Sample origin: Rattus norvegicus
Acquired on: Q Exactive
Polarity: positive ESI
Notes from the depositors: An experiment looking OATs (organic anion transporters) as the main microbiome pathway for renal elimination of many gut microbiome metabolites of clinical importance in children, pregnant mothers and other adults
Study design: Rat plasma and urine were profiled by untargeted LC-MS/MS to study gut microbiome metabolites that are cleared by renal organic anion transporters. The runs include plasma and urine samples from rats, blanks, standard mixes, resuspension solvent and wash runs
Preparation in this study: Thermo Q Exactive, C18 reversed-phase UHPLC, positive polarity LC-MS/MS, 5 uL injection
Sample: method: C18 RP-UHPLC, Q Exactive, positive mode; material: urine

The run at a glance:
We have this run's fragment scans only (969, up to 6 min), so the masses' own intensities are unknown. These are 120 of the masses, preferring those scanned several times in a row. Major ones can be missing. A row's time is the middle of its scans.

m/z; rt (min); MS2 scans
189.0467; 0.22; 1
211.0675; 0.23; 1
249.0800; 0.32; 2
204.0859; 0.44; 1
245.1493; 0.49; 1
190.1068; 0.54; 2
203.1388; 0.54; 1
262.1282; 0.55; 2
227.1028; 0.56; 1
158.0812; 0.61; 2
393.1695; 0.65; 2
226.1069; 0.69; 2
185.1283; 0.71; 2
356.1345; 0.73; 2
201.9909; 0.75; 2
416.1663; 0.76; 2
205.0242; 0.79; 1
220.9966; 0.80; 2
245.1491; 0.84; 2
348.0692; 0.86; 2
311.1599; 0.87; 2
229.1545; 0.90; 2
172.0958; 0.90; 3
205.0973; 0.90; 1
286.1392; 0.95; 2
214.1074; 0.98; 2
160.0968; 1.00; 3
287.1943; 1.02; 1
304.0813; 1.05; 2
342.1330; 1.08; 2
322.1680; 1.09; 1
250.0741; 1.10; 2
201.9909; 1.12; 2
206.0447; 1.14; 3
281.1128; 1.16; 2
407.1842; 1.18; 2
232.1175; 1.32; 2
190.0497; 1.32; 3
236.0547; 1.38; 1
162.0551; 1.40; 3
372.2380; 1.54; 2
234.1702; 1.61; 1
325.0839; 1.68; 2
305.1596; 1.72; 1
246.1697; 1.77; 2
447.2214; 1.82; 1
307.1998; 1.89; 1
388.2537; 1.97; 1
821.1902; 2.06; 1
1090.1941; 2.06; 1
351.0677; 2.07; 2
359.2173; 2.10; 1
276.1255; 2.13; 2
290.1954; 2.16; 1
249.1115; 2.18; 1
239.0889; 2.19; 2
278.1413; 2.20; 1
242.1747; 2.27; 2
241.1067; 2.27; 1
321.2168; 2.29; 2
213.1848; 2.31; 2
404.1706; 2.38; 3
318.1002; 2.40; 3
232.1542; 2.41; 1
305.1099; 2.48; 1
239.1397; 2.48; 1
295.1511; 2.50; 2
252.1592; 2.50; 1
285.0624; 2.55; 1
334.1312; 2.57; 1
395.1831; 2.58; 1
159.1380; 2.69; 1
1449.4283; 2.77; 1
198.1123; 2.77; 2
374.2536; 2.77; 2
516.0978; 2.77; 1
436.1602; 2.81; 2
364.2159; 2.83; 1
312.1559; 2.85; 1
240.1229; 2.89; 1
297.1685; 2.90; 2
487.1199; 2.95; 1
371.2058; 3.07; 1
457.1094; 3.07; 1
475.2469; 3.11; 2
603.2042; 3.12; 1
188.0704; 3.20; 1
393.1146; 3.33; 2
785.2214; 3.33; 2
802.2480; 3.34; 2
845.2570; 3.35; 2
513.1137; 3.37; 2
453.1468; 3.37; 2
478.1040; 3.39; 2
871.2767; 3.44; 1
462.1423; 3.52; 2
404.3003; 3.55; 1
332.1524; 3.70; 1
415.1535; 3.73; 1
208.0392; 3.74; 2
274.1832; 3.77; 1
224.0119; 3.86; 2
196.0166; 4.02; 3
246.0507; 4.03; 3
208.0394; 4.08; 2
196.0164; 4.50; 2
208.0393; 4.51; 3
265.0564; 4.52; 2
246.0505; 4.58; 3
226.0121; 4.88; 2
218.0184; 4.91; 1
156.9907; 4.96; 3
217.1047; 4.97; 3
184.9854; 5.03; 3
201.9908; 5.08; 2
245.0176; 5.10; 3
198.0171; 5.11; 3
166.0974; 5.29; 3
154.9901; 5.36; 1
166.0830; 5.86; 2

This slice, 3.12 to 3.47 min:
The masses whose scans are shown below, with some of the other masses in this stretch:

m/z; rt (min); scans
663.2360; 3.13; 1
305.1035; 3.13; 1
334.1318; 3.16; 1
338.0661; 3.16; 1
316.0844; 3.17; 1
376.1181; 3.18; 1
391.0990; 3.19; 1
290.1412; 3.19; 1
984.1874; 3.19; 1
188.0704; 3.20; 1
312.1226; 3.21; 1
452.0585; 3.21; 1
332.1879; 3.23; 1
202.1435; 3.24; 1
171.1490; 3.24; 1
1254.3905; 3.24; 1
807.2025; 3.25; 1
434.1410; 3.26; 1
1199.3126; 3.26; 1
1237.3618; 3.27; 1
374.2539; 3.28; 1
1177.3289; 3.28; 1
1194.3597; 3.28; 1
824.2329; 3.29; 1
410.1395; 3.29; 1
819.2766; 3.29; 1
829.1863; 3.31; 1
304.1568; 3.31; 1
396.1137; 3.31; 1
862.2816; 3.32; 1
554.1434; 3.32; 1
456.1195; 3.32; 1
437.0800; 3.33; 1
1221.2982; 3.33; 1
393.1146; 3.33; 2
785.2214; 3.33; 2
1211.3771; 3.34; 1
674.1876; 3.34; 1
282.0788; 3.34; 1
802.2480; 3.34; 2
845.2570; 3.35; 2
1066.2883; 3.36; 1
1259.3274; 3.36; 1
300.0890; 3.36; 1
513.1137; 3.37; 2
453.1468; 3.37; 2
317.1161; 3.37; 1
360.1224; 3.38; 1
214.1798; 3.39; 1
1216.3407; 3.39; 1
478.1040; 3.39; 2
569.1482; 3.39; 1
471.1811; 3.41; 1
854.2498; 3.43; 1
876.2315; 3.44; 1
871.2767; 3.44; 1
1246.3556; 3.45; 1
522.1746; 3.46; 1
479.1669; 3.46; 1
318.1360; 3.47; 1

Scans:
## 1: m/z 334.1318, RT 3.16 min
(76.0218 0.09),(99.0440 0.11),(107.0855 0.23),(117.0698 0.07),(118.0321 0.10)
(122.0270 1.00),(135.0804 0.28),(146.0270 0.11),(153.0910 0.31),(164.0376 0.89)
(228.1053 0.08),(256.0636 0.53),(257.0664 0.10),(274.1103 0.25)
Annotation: C14H24NO6S+; most likely C14H23NO6S as [M+H]+. No structure assigned. Class: Carboxylic acids and derivatives.
Ranked candidates for C14H23NO6S [M+H]+: CC(=O)NC(CSC1CC(=O)OC1CCCCCO)C(=O)O 0.08; CCCCC(O)C1OC(=O)CC1SCC(NC(C)=O)C(=O)O (in silico) 0.03; other 0.89
Annotated peaks: m/z 76.0218 C2H6NS+; m/z 99.0440 C5H7O2+; m/z 107.0855 C8H11+; m/z 117.0698 C9H9+; m/z 118.0321 C4H8NOS+; m/z 122.0270 C3H8NO2S+; m/z 135.0804 C9H11O+; m/z 146.0270 C5H8NO2S+; m/z 153.0910 C9H13O2+; m/z 164.0376 C5H10NO3S+; m/z 228.1053 C11H18NO2S+; m/z 256.0636 C11H14NO4S+; m/z 274.1103 C12H20NO4S+ loss of C2H4O2

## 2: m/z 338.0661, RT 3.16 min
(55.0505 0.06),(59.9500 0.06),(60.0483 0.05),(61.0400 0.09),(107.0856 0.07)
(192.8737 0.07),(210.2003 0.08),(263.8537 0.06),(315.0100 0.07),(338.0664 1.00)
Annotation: Composition C13H17NNaO6S+; not identified further. This ion alone may not settle the call.

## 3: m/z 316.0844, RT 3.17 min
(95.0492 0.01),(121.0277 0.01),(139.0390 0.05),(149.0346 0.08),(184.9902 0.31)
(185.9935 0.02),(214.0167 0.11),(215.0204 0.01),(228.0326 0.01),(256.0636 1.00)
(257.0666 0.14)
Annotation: C13H18NO6S+; most likely C13H17NO6S as [M+H]+. No structure assigned.
Ranked candidates for C13H17NO6S [M+H]+: 4-[(2-methoxy-2-oxoethyl)-propylsulfamoyl]benzoic acid, CCCN(CC(=O)OC)S(=O)(=O)c1ccc(C(=O)O)cc1 0.17; 4-[2-carboxyethyl(propyl)sulfamoyl]benzoic acid, CCCN(CCC(=O)O)S(=O)(=O)c1ccc(C(=O)O)cc1 0.12; other 0.71
Annotated peaks: m/z 139.0390 C7H7O3+; m/z 184.9902 C7H5O4S+; m/z 214.0167 C8H8NO4S+; m/z 256.0636 C11H14NO4S+ loss of C2H4O2

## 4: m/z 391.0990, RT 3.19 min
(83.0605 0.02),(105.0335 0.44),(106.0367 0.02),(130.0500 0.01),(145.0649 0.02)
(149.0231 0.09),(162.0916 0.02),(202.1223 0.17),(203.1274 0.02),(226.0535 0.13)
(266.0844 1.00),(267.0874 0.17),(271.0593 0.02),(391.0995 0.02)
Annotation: Tentative formulas, best first: C15H23N2O6S2+, score 0.11.

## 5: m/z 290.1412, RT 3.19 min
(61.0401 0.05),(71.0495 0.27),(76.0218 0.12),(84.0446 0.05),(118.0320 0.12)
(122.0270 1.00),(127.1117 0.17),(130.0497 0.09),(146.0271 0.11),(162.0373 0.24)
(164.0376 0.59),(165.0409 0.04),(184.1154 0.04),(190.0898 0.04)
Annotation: C13H24NO4S+; most likely C13H23NO4S as [M+H]+. No structure assigned. Class: Carboxylic acids and derivatives.
Annotated peaks: m/z 71.0495 C4H7O+; m/z 76.0218 C2H6NS+; m/z 84.0446 C4H6NO+; m/z 118.0320 C4H8NOS+; m/z 122.0270 C3H8NO2S+; m/z 127.1117 C8H15O+; m/z 130.0497 C5H8NO3+; m/z 146.0271 C5H8NO2S+; m/z 164.0376 C5H10NO3S+; m/z 184.1154 C10H18NS+; m/z 190.0898 C8H16NO2S+

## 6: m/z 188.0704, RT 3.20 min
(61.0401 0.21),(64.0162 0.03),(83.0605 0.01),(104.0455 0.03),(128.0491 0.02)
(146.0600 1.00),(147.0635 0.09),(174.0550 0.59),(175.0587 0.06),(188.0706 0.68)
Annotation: Composition C11H10NO2+; not identified further.
Annotated peaks: m/z 146.0600 C9H8NO+ loss of C2H2O; m/z 174.0550 C10H8NO2+ loss of CH2; m/z 188.0706 precursor

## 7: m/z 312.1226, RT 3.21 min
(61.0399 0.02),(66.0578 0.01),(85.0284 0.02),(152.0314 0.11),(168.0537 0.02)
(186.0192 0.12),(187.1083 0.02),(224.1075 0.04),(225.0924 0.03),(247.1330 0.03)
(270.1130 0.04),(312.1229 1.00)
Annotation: Comes out with scan 5, and the two masses fit one molecule, C13H23NO4S, as [M+H]+ there and [M+Na]+ here. That would make the ion C13H23NNaO4S+.
Annotated peaks: m/z 85.0284 C4H5O2+; m/z 152.0314 C5H7NNaO3+; m/z 186.0192 C5H9NNaO3S+; m/z 187.1083 C11H16NaO+; m/z 224.1075 C10H19NNaOS+ loss of C3H4O3; m/z 225.0924 C10H18NaO2S+ loss of C3H5NO2; m/z 270.1130 C11H21NNaO3S+ loss of C2H2O; m/z 312.1229 precursor

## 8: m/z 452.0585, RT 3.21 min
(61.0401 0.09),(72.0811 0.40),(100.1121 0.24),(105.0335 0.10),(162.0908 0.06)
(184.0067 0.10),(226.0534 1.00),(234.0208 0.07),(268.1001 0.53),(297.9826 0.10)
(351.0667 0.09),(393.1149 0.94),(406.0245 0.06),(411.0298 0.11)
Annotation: Small ions: 100.1121 C6H14N+, 72.0811 C4H10N+.

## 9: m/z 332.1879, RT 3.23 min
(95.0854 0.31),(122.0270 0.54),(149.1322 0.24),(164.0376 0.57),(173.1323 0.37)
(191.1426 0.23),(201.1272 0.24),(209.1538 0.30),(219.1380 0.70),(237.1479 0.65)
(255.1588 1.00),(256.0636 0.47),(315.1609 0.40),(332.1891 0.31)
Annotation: Composition C16H30NO4S+; not identified further.
Annotated peaks: m/z 95.0854 C7H11+; m/z 149.1322 C11H17+; m/z 164.0376 C5H10NO3S+; m/z 173.1323 C13H17+; m/z 191.1426 C13H19O+; m/z 201.1272 C14H17O+; m/z 209.1538 C13H21O2+; m/z 219.1380 C14H19O2+; m/z 237.1479 C14H21O3+; m/z 255.1588 C14H23O4+ loss of C2H7NS; m/z 315.1609 C16H27O4S+ loss of NH3; m/z 332.1891 precursor

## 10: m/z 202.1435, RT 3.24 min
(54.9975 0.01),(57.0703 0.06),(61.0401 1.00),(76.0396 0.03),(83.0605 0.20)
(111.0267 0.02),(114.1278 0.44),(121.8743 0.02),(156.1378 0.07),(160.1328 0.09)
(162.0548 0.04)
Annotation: C10H20NO3+; most likely C10H19NO3 as [M+H]+. No structure assigned. Some main peaks are unassigned, so the spectrum may be mixed.

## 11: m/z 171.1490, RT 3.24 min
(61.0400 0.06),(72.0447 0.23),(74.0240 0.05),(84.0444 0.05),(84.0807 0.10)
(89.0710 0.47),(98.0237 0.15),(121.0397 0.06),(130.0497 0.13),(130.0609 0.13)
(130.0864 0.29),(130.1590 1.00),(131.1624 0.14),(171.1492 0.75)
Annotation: Tentative composition C9H19N2O+. This spectrum alone may not be enough to confirm it. Some main peaks are unassigned, so the spectrum may be mixed.

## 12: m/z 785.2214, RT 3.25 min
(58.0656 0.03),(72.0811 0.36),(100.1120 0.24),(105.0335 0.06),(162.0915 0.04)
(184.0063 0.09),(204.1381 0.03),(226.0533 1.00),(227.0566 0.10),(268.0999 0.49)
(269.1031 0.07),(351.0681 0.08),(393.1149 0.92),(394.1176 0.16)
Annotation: The ion at 393.1149 would be the monomer if this is a proton-bound dimer. Small ions: 100.1120 C6H14N+, 72.0811 C4H10N+.

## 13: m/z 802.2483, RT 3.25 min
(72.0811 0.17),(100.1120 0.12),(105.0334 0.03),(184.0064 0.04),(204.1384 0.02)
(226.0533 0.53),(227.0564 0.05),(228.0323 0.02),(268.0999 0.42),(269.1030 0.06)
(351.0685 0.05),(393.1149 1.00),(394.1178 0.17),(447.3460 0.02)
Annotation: Small ions: 100.1120 C6H14N+, 72.0811 C4H10N+.

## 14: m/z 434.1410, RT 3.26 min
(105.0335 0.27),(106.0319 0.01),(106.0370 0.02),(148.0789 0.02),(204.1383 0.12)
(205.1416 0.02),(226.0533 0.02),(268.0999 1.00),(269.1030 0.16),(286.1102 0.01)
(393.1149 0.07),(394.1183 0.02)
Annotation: Composition C17H28N3O6S2+; not identified further. This ion alone may not settle the call.
Annotated peaks: m/z 105.0335 C7H5O+; m/z 204.1383 C13H18NO+; m/z 268.0999 C13H18NO3S+; m/z 393.1149 C15H25N2O6S2+ loss of C2H3N

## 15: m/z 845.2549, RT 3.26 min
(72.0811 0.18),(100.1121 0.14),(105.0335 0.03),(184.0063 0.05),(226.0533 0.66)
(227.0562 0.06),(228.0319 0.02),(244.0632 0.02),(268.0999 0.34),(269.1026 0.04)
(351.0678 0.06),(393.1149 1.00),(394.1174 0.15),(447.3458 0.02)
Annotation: Small ions: 100.1121 C6H14N+, 72.0811 C4H10N+.

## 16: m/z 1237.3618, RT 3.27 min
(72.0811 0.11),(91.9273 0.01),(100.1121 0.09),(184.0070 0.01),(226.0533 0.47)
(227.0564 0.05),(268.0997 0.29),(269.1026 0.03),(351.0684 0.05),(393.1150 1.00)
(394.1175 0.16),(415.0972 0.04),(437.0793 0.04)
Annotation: Small ions: 100.1121 C6H14N+, 72.0811 C4H10N+.

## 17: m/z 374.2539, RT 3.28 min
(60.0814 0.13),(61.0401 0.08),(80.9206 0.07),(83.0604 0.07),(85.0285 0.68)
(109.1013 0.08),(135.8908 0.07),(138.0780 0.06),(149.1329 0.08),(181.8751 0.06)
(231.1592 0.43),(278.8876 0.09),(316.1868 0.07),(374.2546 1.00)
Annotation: acylcarnitine; CAR 12:1;O2; C19H35NO6; [M+H]+.
Annotated peaks: m/z 60.0814 C3H10N+; m/z 85.0285 C4H5O2+; m/z 109.1013 C8H13+; m/z 149.1329 C11H17+; m/z 231.1592 C12H23O4+; m/z 374.2546 precursor

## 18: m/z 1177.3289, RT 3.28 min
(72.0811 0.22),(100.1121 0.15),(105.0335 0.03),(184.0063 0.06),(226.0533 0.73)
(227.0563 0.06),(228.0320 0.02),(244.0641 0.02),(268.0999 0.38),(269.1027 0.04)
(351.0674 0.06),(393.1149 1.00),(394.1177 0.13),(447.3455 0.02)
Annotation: Small ions: 100.1121 C6H14N+, 72.0811 C4H10N+.

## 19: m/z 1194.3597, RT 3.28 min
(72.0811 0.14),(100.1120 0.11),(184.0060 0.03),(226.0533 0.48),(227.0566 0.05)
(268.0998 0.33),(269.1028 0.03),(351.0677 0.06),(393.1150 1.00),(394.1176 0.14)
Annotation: Small ions: 100.1120 C6H14N+, 72.0811 C4H10N+.

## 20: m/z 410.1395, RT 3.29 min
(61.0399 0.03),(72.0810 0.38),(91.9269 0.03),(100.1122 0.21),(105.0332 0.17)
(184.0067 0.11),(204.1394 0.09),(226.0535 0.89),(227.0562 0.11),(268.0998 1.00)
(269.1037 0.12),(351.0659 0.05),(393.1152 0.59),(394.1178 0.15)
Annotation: C15H28N3O6S2+; most likely C15H24N2O6S2 as [M+NH4]+. No structure assigned.
Ranked candidates for C15H24N2O6S2 [M+NH4]+: CCCN(CCC)S(=O)(=O)c1ccc(C(=O)NCCS(=O)(=O)O)cc1 (in silico) 0.20; other 0.80
Annotated peaks: m/z 72.0810 C4H10N+; m/z 100.1122 C6H14N+; m/z 105.0332 C7H5O+; m/z 184.0067 C7H6NO3S+; m/z 204.1394 C13H18NO+; m/z 226.0535 C10H12NO3S+; m/z 268.0998 C13H18NO3S+; m/z 351.0659 C12H19N2O6S2+ loss of C3H9N; m/z 393.1152 C15H25N2O6S2+ loss of NH3

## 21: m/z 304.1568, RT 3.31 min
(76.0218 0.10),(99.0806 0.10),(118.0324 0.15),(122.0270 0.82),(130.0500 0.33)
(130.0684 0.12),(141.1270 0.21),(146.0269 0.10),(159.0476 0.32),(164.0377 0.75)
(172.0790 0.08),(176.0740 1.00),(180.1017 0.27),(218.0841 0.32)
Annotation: C14H26NO4S+; most likely C14H25NO4S as [M+H]+. No structure assigned. Class: Carboxylic acids and derivatives.
Annotated peaks: m/z 76.0218 C2H6NS+; m/z 99.0806 C6H11O+; m/z 118.0324 C4H8NOS+; m/z 122.0270 C3H8NO2S+; m/z 130.0500 C5H8NO3+; m/z 130.0684 C6H12NS+; m/z 141.1270 C9H17O+; m/z 146.0269 C5H8NO2S+; m/z 159.0476 C7H11O2S+; m/z 164.0377 C5H10NO3S+; m/z 172.0790 C8H14NOS+; m/z 176.0740 C7H14NO2S+; m/z 180.1017 C10H14NO2+; m/z 218.0841 C9H16NO3S+ loss of C5H10O

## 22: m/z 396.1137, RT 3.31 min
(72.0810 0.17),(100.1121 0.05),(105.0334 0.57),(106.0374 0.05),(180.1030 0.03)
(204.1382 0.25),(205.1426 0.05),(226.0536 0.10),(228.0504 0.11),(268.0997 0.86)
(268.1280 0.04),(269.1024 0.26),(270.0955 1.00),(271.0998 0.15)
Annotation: Small ions: 100.1121 C6H14N+, 72.0810 C4H10N+.

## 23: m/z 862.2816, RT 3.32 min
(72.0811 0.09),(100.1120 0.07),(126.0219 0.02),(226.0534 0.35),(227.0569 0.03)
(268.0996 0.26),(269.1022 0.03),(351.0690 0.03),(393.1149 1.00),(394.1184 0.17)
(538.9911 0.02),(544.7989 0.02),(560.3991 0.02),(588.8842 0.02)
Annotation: Small ions: 100.1120 C6H14N+, 72.0811 C4H10N+.

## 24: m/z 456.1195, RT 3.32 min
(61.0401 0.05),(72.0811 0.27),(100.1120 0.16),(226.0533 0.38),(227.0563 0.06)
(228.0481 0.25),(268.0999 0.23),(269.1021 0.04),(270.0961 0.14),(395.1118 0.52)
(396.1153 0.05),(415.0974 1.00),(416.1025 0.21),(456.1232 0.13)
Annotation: Tentative formulas, best first: C20H23N3NaO6S+, score 0.12. Small ions: 100.1120 C6H14N+, 72.0811 C4H10N+.

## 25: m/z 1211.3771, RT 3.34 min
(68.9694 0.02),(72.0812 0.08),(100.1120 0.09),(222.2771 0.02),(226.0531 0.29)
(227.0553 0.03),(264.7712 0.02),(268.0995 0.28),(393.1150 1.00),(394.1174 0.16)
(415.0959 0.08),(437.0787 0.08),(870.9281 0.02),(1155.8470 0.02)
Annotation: Small ions: 100.1120 C6H14N+, 72.0812 C4H10N+.

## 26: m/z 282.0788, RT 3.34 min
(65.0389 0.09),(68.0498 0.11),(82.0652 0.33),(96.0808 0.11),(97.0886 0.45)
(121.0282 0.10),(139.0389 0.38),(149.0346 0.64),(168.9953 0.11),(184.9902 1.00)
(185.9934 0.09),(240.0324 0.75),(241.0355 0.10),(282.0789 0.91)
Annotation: Composition C13H16NO4S+; not identified further.
Annotated peaks: m/z 65.0389 C5H5+; m/z 68.0498 C4H6N+; m/z 82.0652 C5H8N+; m/z 96.0808 C6H10N+; m/z 121.0282 C7H5O2+; m/z 139.0389 C7H7O3+; m/z 168.9953 C7H5O3S+; m/z 184.9902 C7H5O4S+ loss of C6H11N; m/z 240.0324 C10H10NO4S+ loss of C3H6; m/z 282.0789 precursor

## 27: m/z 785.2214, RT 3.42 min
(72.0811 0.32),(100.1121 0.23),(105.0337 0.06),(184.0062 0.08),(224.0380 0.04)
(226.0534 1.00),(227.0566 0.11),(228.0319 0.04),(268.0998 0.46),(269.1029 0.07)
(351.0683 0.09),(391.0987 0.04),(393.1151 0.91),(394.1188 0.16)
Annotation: Comes out with scan 20, and the two masses fit one molecule, C15H24N2O6S2, as [M+NH4]+ there and [2M+H]+ here. Without that clue: The ion at 393.1151 would be the monomer if this is a proton-bound dimer. Small ions: 100.1121 C6H14N+, 72.0811 C4H10N+.

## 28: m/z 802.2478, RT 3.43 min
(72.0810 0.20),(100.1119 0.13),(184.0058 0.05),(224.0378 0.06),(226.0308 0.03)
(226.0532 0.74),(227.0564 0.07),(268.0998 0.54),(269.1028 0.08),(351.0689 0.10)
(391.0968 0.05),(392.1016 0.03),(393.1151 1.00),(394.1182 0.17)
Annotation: Appears at about the same time as scan 20, and together they fit one molecule, C15H24N2O6S2, as [M+NH4]+ there and [2M+NH4]+ here. Without that clue: Small ions: 100.1119 C6H14N+, 72.0810 C4H10N+.

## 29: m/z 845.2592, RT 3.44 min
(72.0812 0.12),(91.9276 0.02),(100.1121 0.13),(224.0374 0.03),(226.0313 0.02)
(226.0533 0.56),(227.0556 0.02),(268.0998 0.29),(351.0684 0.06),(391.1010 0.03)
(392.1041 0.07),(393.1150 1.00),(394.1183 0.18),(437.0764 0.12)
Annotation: Small ions: 100.1121 C6H14N+, 72.0812 C4H10N+.

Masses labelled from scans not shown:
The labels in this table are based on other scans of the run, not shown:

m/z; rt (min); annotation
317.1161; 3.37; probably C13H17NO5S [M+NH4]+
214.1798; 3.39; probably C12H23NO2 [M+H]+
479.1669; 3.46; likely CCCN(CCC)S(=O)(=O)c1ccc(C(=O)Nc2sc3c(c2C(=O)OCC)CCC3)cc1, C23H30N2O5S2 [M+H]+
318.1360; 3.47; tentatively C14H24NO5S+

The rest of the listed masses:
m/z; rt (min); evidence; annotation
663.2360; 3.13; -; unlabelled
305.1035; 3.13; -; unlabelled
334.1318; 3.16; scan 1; probably C14H23NO6S [M+H]+
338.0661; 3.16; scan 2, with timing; probably [M+Na]+ of the molecule that gives 316.0844 (C13H17NO6S)
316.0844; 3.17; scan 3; probably C13H17NO6S [M+H]+
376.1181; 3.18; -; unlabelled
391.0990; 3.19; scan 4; unlabelled
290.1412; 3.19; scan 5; probably C13H23NO4S [M+H]+
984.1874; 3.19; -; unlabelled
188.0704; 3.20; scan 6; C11H10NO2+
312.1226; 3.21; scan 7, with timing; probably [M+Na]+ of the molecule that gives 290.1412 (C13H23NO4S)
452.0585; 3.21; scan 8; unlabelled
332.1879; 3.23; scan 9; C16H30NO4S+
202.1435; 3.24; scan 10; probably C10H19NO3 [M+H]+ (the spectrum may be mixed)
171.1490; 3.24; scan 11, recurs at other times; tentatively C9H19N2O+ (the spectrum may be mixed) (perhaps background, or a peak's tail)
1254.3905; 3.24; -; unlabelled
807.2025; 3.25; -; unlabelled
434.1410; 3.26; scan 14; probably C17H28N3O6S2+
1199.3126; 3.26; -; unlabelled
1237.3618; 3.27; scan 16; unlabelled
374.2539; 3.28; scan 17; CAR 12:1;O2, C19H35NO6 [M+H]+
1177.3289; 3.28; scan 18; unlabelled
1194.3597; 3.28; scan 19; unlabelled
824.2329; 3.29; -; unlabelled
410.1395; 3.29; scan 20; probably C15H24N2O6S2 [M+NH4]+
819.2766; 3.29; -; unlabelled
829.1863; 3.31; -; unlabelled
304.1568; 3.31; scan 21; probably C14H25NO4S [M+H]+
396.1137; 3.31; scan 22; unlabelled
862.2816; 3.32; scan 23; unlabelled
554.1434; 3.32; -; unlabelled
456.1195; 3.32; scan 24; unlabelled
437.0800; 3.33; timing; probably [M+2Na-H]+ of the molecule that gives 410.1395 (C15H24N2O6S2)
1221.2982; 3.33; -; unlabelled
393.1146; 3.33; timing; probably [M+H]+ of the molecule that gives 410.1395 (C15H24N2O6S2)
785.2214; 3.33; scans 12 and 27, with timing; probably [2M+H]+ of the molecule that gives 410.1395 (C15H24N2O6S2)
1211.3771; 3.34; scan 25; unlabelled
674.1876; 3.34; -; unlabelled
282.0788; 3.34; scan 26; C13H16NO4S+
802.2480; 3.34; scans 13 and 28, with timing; probably [2M+NH4]+ of the molecule that gives 410.1395 (C15H24N2O6S2)
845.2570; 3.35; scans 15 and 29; unlabelled
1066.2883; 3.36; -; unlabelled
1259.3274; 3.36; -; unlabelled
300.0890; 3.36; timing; probably [M+H]+ of the molecule that gives 317.1161 (C13H17NO5S)
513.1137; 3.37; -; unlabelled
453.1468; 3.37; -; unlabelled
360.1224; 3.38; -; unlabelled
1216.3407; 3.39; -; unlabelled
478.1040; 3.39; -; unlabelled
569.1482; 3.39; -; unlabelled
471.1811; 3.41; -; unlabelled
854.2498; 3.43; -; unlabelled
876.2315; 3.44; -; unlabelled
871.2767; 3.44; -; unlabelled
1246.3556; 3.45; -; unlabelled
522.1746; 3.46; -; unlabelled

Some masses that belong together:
- At 3.17 min, 2 masses probably come from one molecule, C13H17NO6S: 316.0844 [M+H]+ and 338.0661 [M+Na]+.
- At 3.19 min, 2 masses probably come from one molecule, C13H23NO4S: 290.1412 [M+H]+ and 312.1226 [M+Na]+.
- At 3.29 min, 5 masses probably come from one molecule, C15H24N2O6S2: 410.1395 [M+NH4]+, 393.1146 [M+H]+, 437.0800 [M+2Na-H]+, 785.2214 [2M+H]+ and 802.2480 [2M+NH4]+.
- At 3.37 min, 2 masses probably come from one molecule, C13H17NO5S: 317.1161 [M+NH4]+ and 300.0890 [M+H]+.